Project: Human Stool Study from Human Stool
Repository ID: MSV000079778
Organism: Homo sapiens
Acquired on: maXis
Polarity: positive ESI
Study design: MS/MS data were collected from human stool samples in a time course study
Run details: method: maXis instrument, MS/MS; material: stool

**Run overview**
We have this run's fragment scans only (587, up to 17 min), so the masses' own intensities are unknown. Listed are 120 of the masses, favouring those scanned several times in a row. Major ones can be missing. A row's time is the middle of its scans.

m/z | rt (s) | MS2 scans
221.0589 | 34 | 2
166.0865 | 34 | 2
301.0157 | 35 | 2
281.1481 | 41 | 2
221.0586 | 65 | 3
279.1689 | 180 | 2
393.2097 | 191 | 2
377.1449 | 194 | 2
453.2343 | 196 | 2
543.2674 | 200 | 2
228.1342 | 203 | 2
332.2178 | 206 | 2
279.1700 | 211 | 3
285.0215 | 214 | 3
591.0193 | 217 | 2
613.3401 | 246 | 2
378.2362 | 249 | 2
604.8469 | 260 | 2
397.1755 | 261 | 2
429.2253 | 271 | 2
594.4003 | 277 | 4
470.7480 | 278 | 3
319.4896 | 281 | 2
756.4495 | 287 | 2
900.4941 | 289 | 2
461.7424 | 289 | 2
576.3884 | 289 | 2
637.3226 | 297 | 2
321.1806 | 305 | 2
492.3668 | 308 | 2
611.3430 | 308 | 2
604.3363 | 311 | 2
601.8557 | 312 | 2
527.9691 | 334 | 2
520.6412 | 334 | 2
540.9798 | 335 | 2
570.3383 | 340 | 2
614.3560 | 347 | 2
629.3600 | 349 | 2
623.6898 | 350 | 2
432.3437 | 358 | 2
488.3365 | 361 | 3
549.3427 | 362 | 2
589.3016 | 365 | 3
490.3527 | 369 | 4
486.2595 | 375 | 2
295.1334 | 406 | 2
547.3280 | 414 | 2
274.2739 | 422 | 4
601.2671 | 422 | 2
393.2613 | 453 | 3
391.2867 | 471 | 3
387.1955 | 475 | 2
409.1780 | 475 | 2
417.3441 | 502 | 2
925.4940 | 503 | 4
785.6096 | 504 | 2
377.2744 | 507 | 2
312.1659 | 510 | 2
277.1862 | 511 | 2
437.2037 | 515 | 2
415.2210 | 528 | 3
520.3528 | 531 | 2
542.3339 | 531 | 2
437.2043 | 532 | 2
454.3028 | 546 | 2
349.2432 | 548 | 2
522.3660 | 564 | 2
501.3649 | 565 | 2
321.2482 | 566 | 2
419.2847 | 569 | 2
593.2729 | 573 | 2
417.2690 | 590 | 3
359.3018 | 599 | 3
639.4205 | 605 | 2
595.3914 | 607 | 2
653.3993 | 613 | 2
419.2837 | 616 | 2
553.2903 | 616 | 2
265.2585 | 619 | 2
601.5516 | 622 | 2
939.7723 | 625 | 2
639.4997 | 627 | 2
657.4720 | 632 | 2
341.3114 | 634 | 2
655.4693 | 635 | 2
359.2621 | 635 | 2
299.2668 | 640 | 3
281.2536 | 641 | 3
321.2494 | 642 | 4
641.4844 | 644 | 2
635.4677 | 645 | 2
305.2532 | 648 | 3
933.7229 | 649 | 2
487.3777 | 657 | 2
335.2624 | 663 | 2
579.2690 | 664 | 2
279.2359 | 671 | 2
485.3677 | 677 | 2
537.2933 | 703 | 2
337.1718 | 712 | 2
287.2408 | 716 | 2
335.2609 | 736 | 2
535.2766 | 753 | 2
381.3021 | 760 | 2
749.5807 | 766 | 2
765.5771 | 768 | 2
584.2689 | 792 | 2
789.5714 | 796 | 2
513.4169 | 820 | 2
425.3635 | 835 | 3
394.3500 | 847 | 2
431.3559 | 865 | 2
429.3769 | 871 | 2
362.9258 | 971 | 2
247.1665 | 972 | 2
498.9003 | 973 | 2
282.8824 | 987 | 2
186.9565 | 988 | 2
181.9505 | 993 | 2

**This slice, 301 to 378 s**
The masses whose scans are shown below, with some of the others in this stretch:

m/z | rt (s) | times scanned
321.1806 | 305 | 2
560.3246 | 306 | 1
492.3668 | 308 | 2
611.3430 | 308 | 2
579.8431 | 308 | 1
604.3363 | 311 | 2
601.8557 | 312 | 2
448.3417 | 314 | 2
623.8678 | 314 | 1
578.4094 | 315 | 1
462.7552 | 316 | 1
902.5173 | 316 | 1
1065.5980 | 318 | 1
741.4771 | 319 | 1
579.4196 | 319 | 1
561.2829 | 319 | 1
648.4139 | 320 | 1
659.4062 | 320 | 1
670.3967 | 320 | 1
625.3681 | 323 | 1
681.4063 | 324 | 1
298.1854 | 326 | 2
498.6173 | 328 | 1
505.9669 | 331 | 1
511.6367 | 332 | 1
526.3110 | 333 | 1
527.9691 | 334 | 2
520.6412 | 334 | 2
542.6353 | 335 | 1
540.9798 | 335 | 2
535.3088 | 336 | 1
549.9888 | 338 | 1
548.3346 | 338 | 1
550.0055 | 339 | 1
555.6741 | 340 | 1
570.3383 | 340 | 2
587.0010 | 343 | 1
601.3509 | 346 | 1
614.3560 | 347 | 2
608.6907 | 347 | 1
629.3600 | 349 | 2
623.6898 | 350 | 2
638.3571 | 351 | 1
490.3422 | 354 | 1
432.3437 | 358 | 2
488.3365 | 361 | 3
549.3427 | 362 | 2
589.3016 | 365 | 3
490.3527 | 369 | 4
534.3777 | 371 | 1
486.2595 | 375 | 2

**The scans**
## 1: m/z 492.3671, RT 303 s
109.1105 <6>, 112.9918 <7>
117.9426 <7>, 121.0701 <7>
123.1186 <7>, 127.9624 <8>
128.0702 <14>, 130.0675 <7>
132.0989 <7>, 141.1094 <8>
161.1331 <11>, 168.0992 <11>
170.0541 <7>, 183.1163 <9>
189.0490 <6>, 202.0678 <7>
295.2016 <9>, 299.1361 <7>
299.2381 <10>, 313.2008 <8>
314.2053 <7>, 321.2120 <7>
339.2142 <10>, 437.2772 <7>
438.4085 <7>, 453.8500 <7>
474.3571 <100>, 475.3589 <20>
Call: Likely formula C29H49NO5 ([M+H]+, ion C29H50NO5+). Estimated probability 0.85. Likely class: Steroids and steroid derivatives. This scan alone may not settle the call.
Assigned peaks: m/z 474.3571 C29H48NO4+; m/z 339.2142 C19H31O5+; m/z 313.2008 C17H29O5+; m/z 299.2381 C21H31O+; m/z 183.1163 C14H15+; m/z 161.1331 C12H17+; m/z 128.0702 C6H10NO2+; m/z 123.1186 C9H15+

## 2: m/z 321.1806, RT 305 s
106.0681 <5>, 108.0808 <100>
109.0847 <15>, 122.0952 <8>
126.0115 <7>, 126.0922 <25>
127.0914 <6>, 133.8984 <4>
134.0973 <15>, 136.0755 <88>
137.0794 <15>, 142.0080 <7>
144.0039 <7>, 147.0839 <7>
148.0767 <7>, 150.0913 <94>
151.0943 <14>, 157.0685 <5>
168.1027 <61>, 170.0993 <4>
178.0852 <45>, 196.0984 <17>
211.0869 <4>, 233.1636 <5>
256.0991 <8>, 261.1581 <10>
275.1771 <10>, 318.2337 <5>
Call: Likely formula C17H24N2O4 ([M+H]+, ion C17H25N2O4+). Estimated probability 0.85.
Assigned peaks: m/z 275.1771 C16H23N2O2+; m/z 261.1581 C15H21N2O2+; m/z 233.1636 C14H21N2O+; m/z 196.0984 C10H14NO3+; m/z 178.0852 C10H12NO2+; m/z 168.1027 C9H14NO2+; m/z 150.0913 C9H12NO+; m/z 148.0767 C9H10NO+; m/z 136.0755 C8H10NO+; m/z 134.0973 C9H12N+; m/z 126.0922 C7H12NO+; m/z 122.0952 C8H12N+; m/z 108.0808 C7H10N+

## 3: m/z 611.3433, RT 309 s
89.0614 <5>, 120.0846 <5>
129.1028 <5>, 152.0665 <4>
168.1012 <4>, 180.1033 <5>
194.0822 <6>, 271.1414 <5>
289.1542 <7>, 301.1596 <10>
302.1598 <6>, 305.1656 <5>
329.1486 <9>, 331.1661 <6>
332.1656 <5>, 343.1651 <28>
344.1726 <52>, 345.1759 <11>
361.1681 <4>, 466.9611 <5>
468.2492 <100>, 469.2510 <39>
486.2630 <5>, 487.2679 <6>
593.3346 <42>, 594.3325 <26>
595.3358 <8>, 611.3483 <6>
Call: Likely formula C33H46N4O7 ([M+H]+, ion C33H47N4O7+). Estimated probability 0.92. Likely class: Tetrapyrroles and derivatives.
Assigned peaks: m/z 611.3483 C33H47N4O7+ (precursor); m/z 593.3346 C33H45N4O6+; m/z 487.2679 C28H39O7+; m/z 332.1656 C22H22NO2+; m/z 305.1656 C20H21N2O+; m/z 302.1598 C14H24NO6+; m/z 301.1596 C22H21O+; m/z 289.1542 C16H21N2O3+; m/z 194.0822 C10H12NO3+; m/z 180.1033 C10H14NO2+; m/z 168.1012 C9H14NO2+; m/z 152.0665 C3H10N3O4+; m/z 129.1028 C6H13N2O+

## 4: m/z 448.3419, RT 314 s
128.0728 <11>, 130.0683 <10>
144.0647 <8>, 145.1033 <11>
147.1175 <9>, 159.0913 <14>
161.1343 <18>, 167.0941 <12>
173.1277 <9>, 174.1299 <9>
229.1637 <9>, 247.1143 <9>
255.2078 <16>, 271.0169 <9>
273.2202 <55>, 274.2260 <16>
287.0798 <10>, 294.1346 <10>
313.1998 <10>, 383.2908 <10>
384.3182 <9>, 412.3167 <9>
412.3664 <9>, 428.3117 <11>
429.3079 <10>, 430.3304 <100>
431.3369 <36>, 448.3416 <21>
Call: Tentative composition C27H46NO4+. Estimated probability 0.80. Likely class: Steroids and steroid derivatives.
Assigned peaks: m/z 448.3416 C27H46NO4+ (precursor); m/z 430.3304 C27H44NO3+; m/z 412.3167 C27H42NO2+; m/z 383.2908 C26H39O2+; m/z 273.2202 C19H29O+; m/z 255.2078 C19H27+; m/z 161.1343 C12H17+; m/z 147.1175 C11H15+; m/z 144.0647 C6H10NO3+

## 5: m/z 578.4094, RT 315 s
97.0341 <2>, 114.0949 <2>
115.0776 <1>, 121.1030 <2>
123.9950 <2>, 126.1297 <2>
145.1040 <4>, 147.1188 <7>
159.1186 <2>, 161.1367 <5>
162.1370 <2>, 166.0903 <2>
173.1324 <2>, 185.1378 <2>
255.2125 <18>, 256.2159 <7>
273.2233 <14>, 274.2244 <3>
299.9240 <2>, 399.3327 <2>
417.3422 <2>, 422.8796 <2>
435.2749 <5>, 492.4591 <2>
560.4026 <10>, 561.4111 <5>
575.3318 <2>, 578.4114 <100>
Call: Precursor loses H2O to 560.4026. Low-mass fragments fit 126.1297 C8H16N+, 121.1030 C9H13+.

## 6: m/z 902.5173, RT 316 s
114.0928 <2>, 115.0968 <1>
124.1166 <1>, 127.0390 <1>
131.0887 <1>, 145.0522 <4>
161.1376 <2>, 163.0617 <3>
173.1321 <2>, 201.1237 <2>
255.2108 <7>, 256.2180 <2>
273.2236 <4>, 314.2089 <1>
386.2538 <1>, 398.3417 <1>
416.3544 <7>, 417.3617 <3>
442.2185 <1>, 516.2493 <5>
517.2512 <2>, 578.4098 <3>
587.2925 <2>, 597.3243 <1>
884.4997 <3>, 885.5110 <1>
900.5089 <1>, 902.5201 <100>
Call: Likely formula C45H75NO17 ([M+H]+, ion C45H76NO17+). Estimated probability 0.74.
Structure candidates for C45H75NO17 [M+H]+, most likely first: 0.39 CC1CCC2(NC1)OC1CC3C4CCC5CC(OC6OC(CO)C(OC7OC(CO)C(O)C(O)C7OC7OC(CO)C(O)C(O)C7O)C(O)C6O)CCC5(C)C4CCC3(C)C1C2C; 0.61 other
Assigned peaks: m/z 902.5201 C45H76NO17+ (precursor); m/z 884.4997 C45H74NO16+; m/z 597.3243 C31H49O11+; m/z 587.2925 C25H47O15+; m/z 578.4098 C33H56NO7+; m/z 516.2493 C24H38NO11+; m/z 416.3544 C27H46NO2+; m/z 398.3417 C27H44NO+; m/z 386.2538 C20H36NO6+; m/z 273.2236 C19H29O+; m/z 255.2108 C19H27+; m/z 173.1321 C13H17+; m/z 163.0617 C6H11O5+; m/z 127.0390 C6H7O3+; m/z 114.0928 C6H12NO+

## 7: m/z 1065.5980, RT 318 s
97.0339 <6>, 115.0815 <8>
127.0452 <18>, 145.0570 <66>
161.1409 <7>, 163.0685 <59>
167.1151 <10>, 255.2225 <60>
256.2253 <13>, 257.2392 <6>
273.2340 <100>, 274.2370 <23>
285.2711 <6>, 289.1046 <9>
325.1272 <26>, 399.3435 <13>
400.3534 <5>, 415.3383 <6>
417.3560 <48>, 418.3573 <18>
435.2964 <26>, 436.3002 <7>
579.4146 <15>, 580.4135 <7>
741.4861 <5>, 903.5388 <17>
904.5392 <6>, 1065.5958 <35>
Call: Precursor loses C6H10O5 to 903.5388. Low-mass fragments fit 161.1409 C6H17N4O+.

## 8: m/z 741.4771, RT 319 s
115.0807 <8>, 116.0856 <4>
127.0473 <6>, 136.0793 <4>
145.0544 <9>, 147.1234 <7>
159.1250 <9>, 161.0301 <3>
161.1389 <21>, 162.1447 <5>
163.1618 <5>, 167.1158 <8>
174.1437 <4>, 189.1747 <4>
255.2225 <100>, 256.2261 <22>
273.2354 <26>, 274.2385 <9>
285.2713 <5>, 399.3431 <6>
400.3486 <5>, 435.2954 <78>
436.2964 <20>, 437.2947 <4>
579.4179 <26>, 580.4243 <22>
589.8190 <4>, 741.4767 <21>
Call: Low-mass fragments fit 161.1389 C6H17N4O+, 147.1234 C5H15N4O+.

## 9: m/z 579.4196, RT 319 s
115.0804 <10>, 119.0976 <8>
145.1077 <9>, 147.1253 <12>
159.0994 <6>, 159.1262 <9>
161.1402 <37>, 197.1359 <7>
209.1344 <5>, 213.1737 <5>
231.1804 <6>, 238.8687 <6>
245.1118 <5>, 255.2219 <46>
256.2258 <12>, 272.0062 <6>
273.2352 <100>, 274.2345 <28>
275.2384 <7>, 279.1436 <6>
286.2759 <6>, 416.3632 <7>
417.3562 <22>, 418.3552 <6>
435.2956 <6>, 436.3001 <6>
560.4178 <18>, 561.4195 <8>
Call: Low-mass fragments fit 161.1402 C6H17N4O+, 147.1253 C5H15N4O+.

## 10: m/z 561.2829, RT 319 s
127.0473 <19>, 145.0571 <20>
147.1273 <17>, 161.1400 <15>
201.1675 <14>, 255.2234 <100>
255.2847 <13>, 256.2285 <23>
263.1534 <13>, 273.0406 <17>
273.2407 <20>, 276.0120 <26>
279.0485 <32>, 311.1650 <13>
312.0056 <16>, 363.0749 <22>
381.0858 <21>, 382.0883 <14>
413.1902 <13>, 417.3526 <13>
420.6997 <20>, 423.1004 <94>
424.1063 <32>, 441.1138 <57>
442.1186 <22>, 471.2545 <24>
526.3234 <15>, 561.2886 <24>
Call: Low-mass fragments fit 161.1400 C6H17N4O+.

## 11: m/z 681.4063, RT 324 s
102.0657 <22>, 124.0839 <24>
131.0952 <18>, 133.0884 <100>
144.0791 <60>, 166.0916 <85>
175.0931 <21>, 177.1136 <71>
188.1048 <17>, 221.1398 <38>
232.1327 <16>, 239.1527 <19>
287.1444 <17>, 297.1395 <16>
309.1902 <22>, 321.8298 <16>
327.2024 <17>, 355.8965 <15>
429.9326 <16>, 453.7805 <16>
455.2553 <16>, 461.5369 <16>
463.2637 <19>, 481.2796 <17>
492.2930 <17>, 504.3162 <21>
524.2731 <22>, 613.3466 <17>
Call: Precursor loses C5H8 to 613.3466.

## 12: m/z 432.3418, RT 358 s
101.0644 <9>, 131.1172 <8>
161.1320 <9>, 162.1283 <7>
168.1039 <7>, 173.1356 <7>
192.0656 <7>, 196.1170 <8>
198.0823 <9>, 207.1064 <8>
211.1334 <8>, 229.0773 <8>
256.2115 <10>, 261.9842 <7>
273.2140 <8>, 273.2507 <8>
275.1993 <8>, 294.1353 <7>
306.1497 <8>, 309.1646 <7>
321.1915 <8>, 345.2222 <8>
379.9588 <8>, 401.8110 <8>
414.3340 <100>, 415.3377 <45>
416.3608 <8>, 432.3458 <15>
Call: Tentative composition C27H46NO3+. This scan alone may not settle the call. Estimated probability 0.89.
Assigned peaks: m/z 432.3458 C27H46NO3+ (precursor); m/z 414.3340 C27H44NO2+; m/z 275.1993 C18H27O2+; m/z 211.1334 C12H19O3+; m/z 192.0656 C10H10NO3+; m/z 168.1039 C9H14NO2+; m/z 162.1283 C11H16N+; m/z 161.1320 C12H17+

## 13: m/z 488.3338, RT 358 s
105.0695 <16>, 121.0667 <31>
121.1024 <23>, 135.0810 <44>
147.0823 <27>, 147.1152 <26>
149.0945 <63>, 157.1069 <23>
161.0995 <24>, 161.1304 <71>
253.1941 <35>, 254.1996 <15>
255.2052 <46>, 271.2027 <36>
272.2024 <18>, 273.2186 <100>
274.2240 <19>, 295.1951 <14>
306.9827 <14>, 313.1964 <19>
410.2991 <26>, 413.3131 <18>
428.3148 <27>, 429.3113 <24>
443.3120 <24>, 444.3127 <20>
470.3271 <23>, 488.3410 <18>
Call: Tentative composition C29H46NO5+. This scan alone may not settle the call. Estimated probability 0.79.
Assigned peaks: m/z 488.3410 C29H46NO5+ (precursor); m/z 470.3271 C29H44NO4+; m/z 444.3127 C27H42NO4+; m/z 443.3120 C28H43O4+; m/z 428.3148 C27H42NO3+; m/z 273.2186 C19H29O+; m/z 272.2024 C18H26NO+; m/z 271.2027 C19H27O+; m/z 253.1941 C19H25+; m/z 149.0945 C10H13O+; m/z 147.1152 C11H15+; m/z 147.0823 C10H11O+; m/z 135.0810 C9H11O+; m/z 121.1024 C9H13+; m/z 121.0667 C8H9O+; m/z 105.0695 C8H9+

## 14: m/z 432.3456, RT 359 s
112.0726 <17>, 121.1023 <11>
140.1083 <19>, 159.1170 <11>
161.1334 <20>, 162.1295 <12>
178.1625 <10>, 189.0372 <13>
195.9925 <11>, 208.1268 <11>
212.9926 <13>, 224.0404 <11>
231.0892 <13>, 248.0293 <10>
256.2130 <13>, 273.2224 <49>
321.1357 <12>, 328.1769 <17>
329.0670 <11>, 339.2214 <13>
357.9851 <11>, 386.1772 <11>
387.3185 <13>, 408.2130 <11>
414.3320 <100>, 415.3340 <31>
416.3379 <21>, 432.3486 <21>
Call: Tentative composition C27H46NO3+. Much of the strong signal is not assigned to this ion.

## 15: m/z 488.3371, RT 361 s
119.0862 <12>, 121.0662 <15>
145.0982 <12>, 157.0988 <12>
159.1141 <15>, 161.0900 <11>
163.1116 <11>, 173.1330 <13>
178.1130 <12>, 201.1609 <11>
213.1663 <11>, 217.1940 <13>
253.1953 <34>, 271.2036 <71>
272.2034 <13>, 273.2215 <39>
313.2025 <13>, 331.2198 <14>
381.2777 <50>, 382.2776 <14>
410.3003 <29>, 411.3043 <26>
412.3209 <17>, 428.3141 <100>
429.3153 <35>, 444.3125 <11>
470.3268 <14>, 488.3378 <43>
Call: Tentative composition C29H46NO5+. Estimated probability 0.80.
Structure candidates, most likely first: 0.15 CC(=O)OC1CC2C3CC=C4CC(O)CCC4(C)C3CCC2(C)C1C(C)C(=O)CCC(C)C=NO as [M+H]+; 0.04 CC(=O)OC1CCC2(C)C(=CCC3C2CCC2(C)C3CC3OC4(CC(C)CO4)C(=O)C(C)C32)C1 as [M+NH4]+; 0.81 other
Assigned peaks: m/z 488.3378 C29H46NO5+ (precursor); m/z 470.3268 C29H44NO4+; m/z 444.3125 C27H42NO4+; m/z 428.3141 C27H42NO3+; m/z 412.3209 C27H42NO2+; m/z 382.2776 C25H36NO2+; m/z 381.2777 C26H37O2+; m/z 313.2025 C17H29O5+; m/z 273.2215 C19H29O+; m/z 272.2034 C18H26NO+; m/z 271.2036 C19H27O+; m/z 253.1953 C19H25+; m/z 217.1940 C16H25+; m/z 213.1663 C16H21+; m/z 173.1330 C13H17+; m/z 163.1116 C11H15O+; m/z 121.0662 C8H9O+; m/z 119.0862 C9H11+

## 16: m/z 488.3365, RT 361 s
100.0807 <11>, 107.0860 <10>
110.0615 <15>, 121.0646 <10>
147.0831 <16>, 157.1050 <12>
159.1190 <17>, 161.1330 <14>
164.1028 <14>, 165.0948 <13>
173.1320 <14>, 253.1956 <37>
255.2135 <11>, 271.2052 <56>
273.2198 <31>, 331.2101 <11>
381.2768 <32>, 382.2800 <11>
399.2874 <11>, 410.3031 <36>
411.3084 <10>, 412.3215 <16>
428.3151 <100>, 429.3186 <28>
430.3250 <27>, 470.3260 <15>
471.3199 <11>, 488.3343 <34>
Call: Tentative composition C29H46NO5+. Estimated probability 0.80.
Assigned peaks: m/z 488.3343 C29H46NO5+ (precursor); m/z 470.3260 C29H44NO4+; m/z 428.3151 C27H42NO3+; m/z 412.3215 C27H42NO2+; m/z 410.3031 C27H40NO2+; m/z 399.2874 C26H39O3+; m/z 381.2768 C26H37O2+; m/z 273.2198 C19H29O+; m/z 271.2052 C19H27O+; m/z 255.2135 C19H27+; m/z 253.1956 C19H25+; m/z 173.1320 C13H17+; m/z 161.1330 C12H17+; m/z 121.0646 C8H9O+; m/z 110.0615 C6H8NO+; m/z 107.0860 C8H11+

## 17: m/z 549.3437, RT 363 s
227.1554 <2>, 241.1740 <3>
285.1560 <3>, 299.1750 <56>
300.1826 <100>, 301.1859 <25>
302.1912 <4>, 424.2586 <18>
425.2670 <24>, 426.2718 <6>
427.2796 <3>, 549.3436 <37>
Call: Likely formula C32H44N4O4 ([M+H]+, ion C32H45N4O4+). This scan alone may not settle the call. Estimated probability 0.80.
Assigned peaks: m/z 549.3436 C32H45N4O4+ (precursor); m/z 425.2670 C27H37O4+

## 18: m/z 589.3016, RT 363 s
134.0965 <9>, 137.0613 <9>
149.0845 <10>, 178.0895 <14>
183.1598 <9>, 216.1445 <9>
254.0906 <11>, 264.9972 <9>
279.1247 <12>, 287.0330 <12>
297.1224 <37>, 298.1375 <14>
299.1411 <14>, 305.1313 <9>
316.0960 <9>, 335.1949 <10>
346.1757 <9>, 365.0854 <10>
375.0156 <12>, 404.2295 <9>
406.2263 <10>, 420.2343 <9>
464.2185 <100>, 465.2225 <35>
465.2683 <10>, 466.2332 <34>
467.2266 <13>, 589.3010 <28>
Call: Tentative composition C33H41N4O6+. Estimated probability 0.58.
Structure candidates for C33H40N4O6 [M+H]+, most likely first: 0.39 C=CC1=C(C)C(CC2=NC(=Cc3[nH]c(CC4NC(=O)C(C)=C4CC)c(C)c3CCC(=O)O)C(CCC(=O)O)=C2C)NC1=O; 0.61 other
Assigned peaks: m/z 589.3010 C33H41N4O6+ (precursor); m/z 365.0854 C18H13N4O5+; m/z 346.1757 C18H24N3O4+; m/z 254.0906 C14H12N3O2+; m/z 183.1598 C9H19N4+; m/z 137.0613 C8H9O2+; m/z 134.0965 C9H12N+

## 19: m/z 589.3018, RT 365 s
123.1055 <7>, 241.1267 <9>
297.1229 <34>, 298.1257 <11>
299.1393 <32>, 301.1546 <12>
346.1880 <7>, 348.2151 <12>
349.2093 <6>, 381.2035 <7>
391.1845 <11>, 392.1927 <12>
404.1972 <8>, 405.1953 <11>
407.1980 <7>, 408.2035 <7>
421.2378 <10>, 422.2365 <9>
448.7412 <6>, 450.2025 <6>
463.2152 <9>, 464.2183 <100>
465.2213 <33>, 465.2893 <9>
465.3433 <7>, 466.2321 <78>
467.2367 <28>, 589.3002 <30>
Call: Tentative composition C33H41N4O6+. Estimated probability 0.58. Likely class: Tetrapyrroles and derivatives.
Structure candidates for C33H40N4O6 [M+H]+, most likely first: 0.39 C=CC1=C(C)C(CC2=NC(=Cc3[nH]c(CC4NC(=O)C(C)=C4CC)c(C)c3CCC(=O)O)C(CCC(=O)O)=C2C)NC1=O; 0.61 other
Assigned peaks: m/z 589.3002 C33H41N4O6+ (precursor); m/z 466.2321 C26H32N3O5+; m/z 463.2152 C28H31O6+; m/z 405.1953 C23H25N4O3+; m/z 404.1972 C24H26N3O3+; m/z 391.1845 C20H27N2O6+; m/z 301.1546 C17H21N2O3+; m/z 299.1393 C17H19N2O3+

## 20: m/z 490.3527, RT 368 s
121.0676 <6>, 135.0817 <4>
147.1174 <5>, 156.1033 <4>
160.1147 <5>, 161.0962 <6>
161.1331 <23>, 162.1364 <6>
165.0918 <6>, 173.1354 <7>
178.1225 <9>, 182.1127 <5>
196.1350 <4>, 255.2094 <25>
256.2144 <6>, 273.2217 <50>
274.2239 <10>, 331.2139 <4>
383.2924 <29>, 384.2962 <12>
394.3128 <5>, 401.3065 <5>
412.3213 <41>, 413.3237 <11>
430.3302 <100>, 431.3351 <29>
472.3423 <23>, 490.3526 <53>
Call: Likely formula C29H47NO5 ([M+H]+, ion C29H48NO5+). Estimated probability 0.94. Likely class: Steroids and steroid derivatives.
Structure candidates for C29H47NO5 [M+H]+, most likely first: 0.15 CC(=O)OC1CC(CO)CNC12OC1CC3C4CCC5CC(O)CCC5(C)C4CCC3(C)C1C2C (in silico); 0.03 CC(=O)OC1CCC2(C)C(CCC3C2CCC2(C)C3CC3OC4(NCC(CO)CC4O)C(C)C32)C1 (in silico); 0.82 other
Assigned peaks: m/z 490.3526 C29H48NO5+ (precursor); m/z 472.3423 C29H46NO4+; m/z 430.3302 C27H44NO3+; m/z 412.3213 C27H42NO2+; m/z 401.3065 C26H41O3+; m/z 394.3128 C27H40NO+; m/z 383.2924 C26H39O2+; m/z 273.2217 C19H29O+; m/z 255.2094 C19H27+; m/z 196.1350 C11H18NO2+; m/z 178.1225 C11H16NO+; m/z 165.0918 C10H13O2+; m/z 161.1331 C12H17+; m/z 161.0962 C11H13O+; m/z 156.1033 C8H14NO2+; m/z 147.1174 C11H15+; m/z 135.0817 C9H11O+

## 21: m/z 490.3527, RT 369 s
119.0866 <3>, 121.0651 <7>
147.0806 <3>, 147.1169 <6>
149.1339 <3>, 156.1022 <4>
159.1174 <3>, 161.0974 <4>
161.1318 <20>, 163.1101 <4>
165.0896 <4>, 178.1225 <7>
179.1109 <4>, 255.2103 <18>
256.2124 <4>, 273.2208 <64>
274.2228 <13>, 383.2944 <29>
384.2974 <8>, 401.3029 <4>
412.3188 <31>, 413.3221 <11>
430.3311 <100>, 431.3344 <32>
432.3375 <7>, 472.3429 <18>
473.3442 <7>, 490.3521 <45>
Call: Likely formula C29H47NO5 ([M+H]+, ion C29H48NO5+). Estimated probability 0.94. Likely class: Steroids and steroid derivatives.
Structure candidates for C29H47NO5 [M+H]+, most likely first: 0.15 CC(=O)OC1CC(CO)CNC12OC1CC3C4CCC5CC(O)CCC5(C)C4CCC3(C)C1C2C (in silico); 0.03 CC(=O)OC1CCC2(C)C(CCC3C2CCC2(C)C3CC3OC4(NCC(CO)CC4O)C(C)C32)C1 (in silico); 0.82 other
Assigned peaks: m/z 490.3521 C29H48NO5+ (precursor); m/z 472.3429 C29H46NO4+; m/z 430.3311 C27H44NO3+; m/z 412.3188 C27H42NO2+; m/z 401.3029 C26H41O3+; m/z 383.2944 C26H39O2+; m/z 273.2208 C19H29O+; m/z 255.2103 C19H27+; m/z 178.1225 C11H16NO+; m/z 161.1318 C12H17+; m/z 161.0974 C11H13O+; m/z 147.1169 C11H15+; m/z 121.0651 C8H9O+

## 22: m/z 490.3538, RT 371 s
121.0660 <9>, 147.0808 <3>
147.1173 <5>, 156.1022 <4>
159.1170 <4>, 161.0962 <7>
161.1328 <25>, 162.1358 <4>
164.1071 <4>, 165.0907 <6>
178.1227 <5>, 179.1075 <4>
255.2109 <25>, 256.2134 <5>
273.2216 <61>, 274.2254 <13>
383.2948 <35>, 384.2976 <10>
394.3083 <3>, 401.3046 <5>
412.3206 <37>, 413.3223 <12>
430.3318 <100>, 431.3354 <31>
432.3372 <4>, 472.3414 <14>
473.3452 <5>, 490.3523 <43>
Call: Tentative composition C29H48NO5+. This scan alone may not settle the call. Estimated probability 0.78.
Assigned peaks: m/z 490.3523 C29H48NO5+ (precursor); m/z 472.3414 C29H46NO4+; m/z 430.3318 C27H44NO3+; m/z 412.3206 C27H42NO2+; m/z 401.3046 C26H41O3+; m/z 383.2948 C26H39O2+; m/z 273.2216 C19H29O+; m/z 255.2109 C19H27+; m/z 178.1227 C11H16NO+; m/z 165.0907 C10H13O2+; m/z 161.1328 C12H17+; m/z 161.0962 C11H13O+; m/z 159.1170 C12H15+; m/z 147.1173 C11H15+; m/z 121.0660 C8H9O+

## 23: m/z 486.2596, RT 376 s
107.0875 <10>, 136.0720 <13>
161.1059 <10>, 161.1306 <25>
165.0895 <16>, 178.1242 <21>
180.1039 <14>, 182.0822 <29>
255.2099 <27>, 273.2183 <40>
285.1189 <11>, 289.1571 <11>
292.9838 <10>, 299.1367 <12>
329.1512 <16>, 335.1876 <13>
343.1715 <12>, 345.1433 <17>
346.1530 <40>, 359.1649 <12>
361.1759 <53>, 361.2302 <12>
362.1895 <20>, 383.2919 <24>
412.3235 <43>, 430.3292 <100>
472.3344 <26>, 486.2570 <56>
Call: Likely formula C26H35N3O6 ([M+H]+, ion C26H36N3O6+). This scan alone may not settle the call. Estimated probability 0.71.
Assigned peaks: m/z 486.2570 C26H36N3O6+ (precursor); m/z 359.1649 C24H23O3+; m/z 345.1433 C18H21N2O5+; m/z 343.1715 C24H23O2+; m/z 335.1876 C19H27O5+; m/z 255.2099 C19H27+; m/z 182.0822 C9H12NO3+; m/z 180.1039 C10H14NO2+; m/z 178.1242 C11H16NO+; m/z 161.1059 C10H13N2+; m/z 136.0720 C3H10N3O3+

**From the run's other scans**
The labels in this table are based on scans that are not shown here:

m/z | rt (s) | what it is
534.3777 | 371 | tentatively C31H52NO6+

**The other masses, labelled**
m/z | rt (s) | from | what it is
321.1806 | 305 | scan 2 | probably C17H24N2O4 [M+H]+
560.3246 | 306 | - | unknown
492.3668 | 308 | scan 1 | probably C29H49NO5 [M+H]+
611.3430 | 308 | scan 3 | probably C33H46N4O7 [M+H]+
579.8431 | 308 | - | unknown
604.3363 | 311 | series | likely a PEG-type polymer or detergent, in a series with steps of C2H4O
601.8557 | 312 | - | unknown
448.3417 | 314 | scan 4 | tentatively C27H46NO4+
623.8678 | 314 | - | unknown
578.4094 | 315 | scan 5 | unknown
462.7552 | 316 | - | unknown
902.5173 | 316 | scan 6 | probably C45H75NO17 [M+H]+
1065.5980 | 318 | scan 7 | unknown
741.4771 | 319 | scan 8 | unknown
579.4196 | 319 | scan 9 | unknown
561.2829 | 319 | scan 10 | unknown
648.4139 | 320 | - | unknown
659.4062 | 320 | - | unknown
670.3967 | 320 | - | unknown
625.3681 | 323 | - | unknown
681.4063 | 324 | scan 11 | unknown
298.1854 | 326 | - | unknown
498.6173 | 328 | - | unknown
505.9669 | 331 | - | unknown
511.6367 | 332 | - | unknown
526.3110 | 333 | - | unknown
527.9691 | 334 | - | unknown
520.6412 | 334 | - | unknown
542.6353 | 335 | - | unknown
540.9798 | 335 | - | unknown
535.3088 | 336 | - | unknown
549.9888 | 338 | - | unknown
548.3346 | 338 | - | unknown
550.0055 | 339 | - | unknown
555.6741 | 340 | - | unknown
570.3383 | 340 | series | likely a PEG-type polymer or detergent, in a series with steps of C2H4O
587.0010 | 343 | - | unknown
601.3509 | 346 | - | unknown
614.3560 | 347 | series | likely a PEG-type polymer or detergent, in a series with steps of C2H4O
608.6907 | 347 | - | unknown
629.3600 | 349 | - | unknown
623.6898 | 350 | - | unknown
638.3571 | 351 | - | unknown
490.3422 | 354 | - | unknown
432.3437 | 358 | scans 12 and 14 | tentatively C27H46NO3+
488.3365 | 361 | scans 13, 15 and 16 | tentatively C29H46NO5+
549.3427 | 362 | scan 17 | probably C32H44N4O4 [M+H]+
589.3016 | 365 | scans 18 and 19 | tentatively C33H41N4O6+
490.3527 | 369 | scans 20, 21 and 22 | probably C29H47NO5 [M+H]+
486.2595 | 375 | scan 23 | probably C26H35N3O6 [M+H]+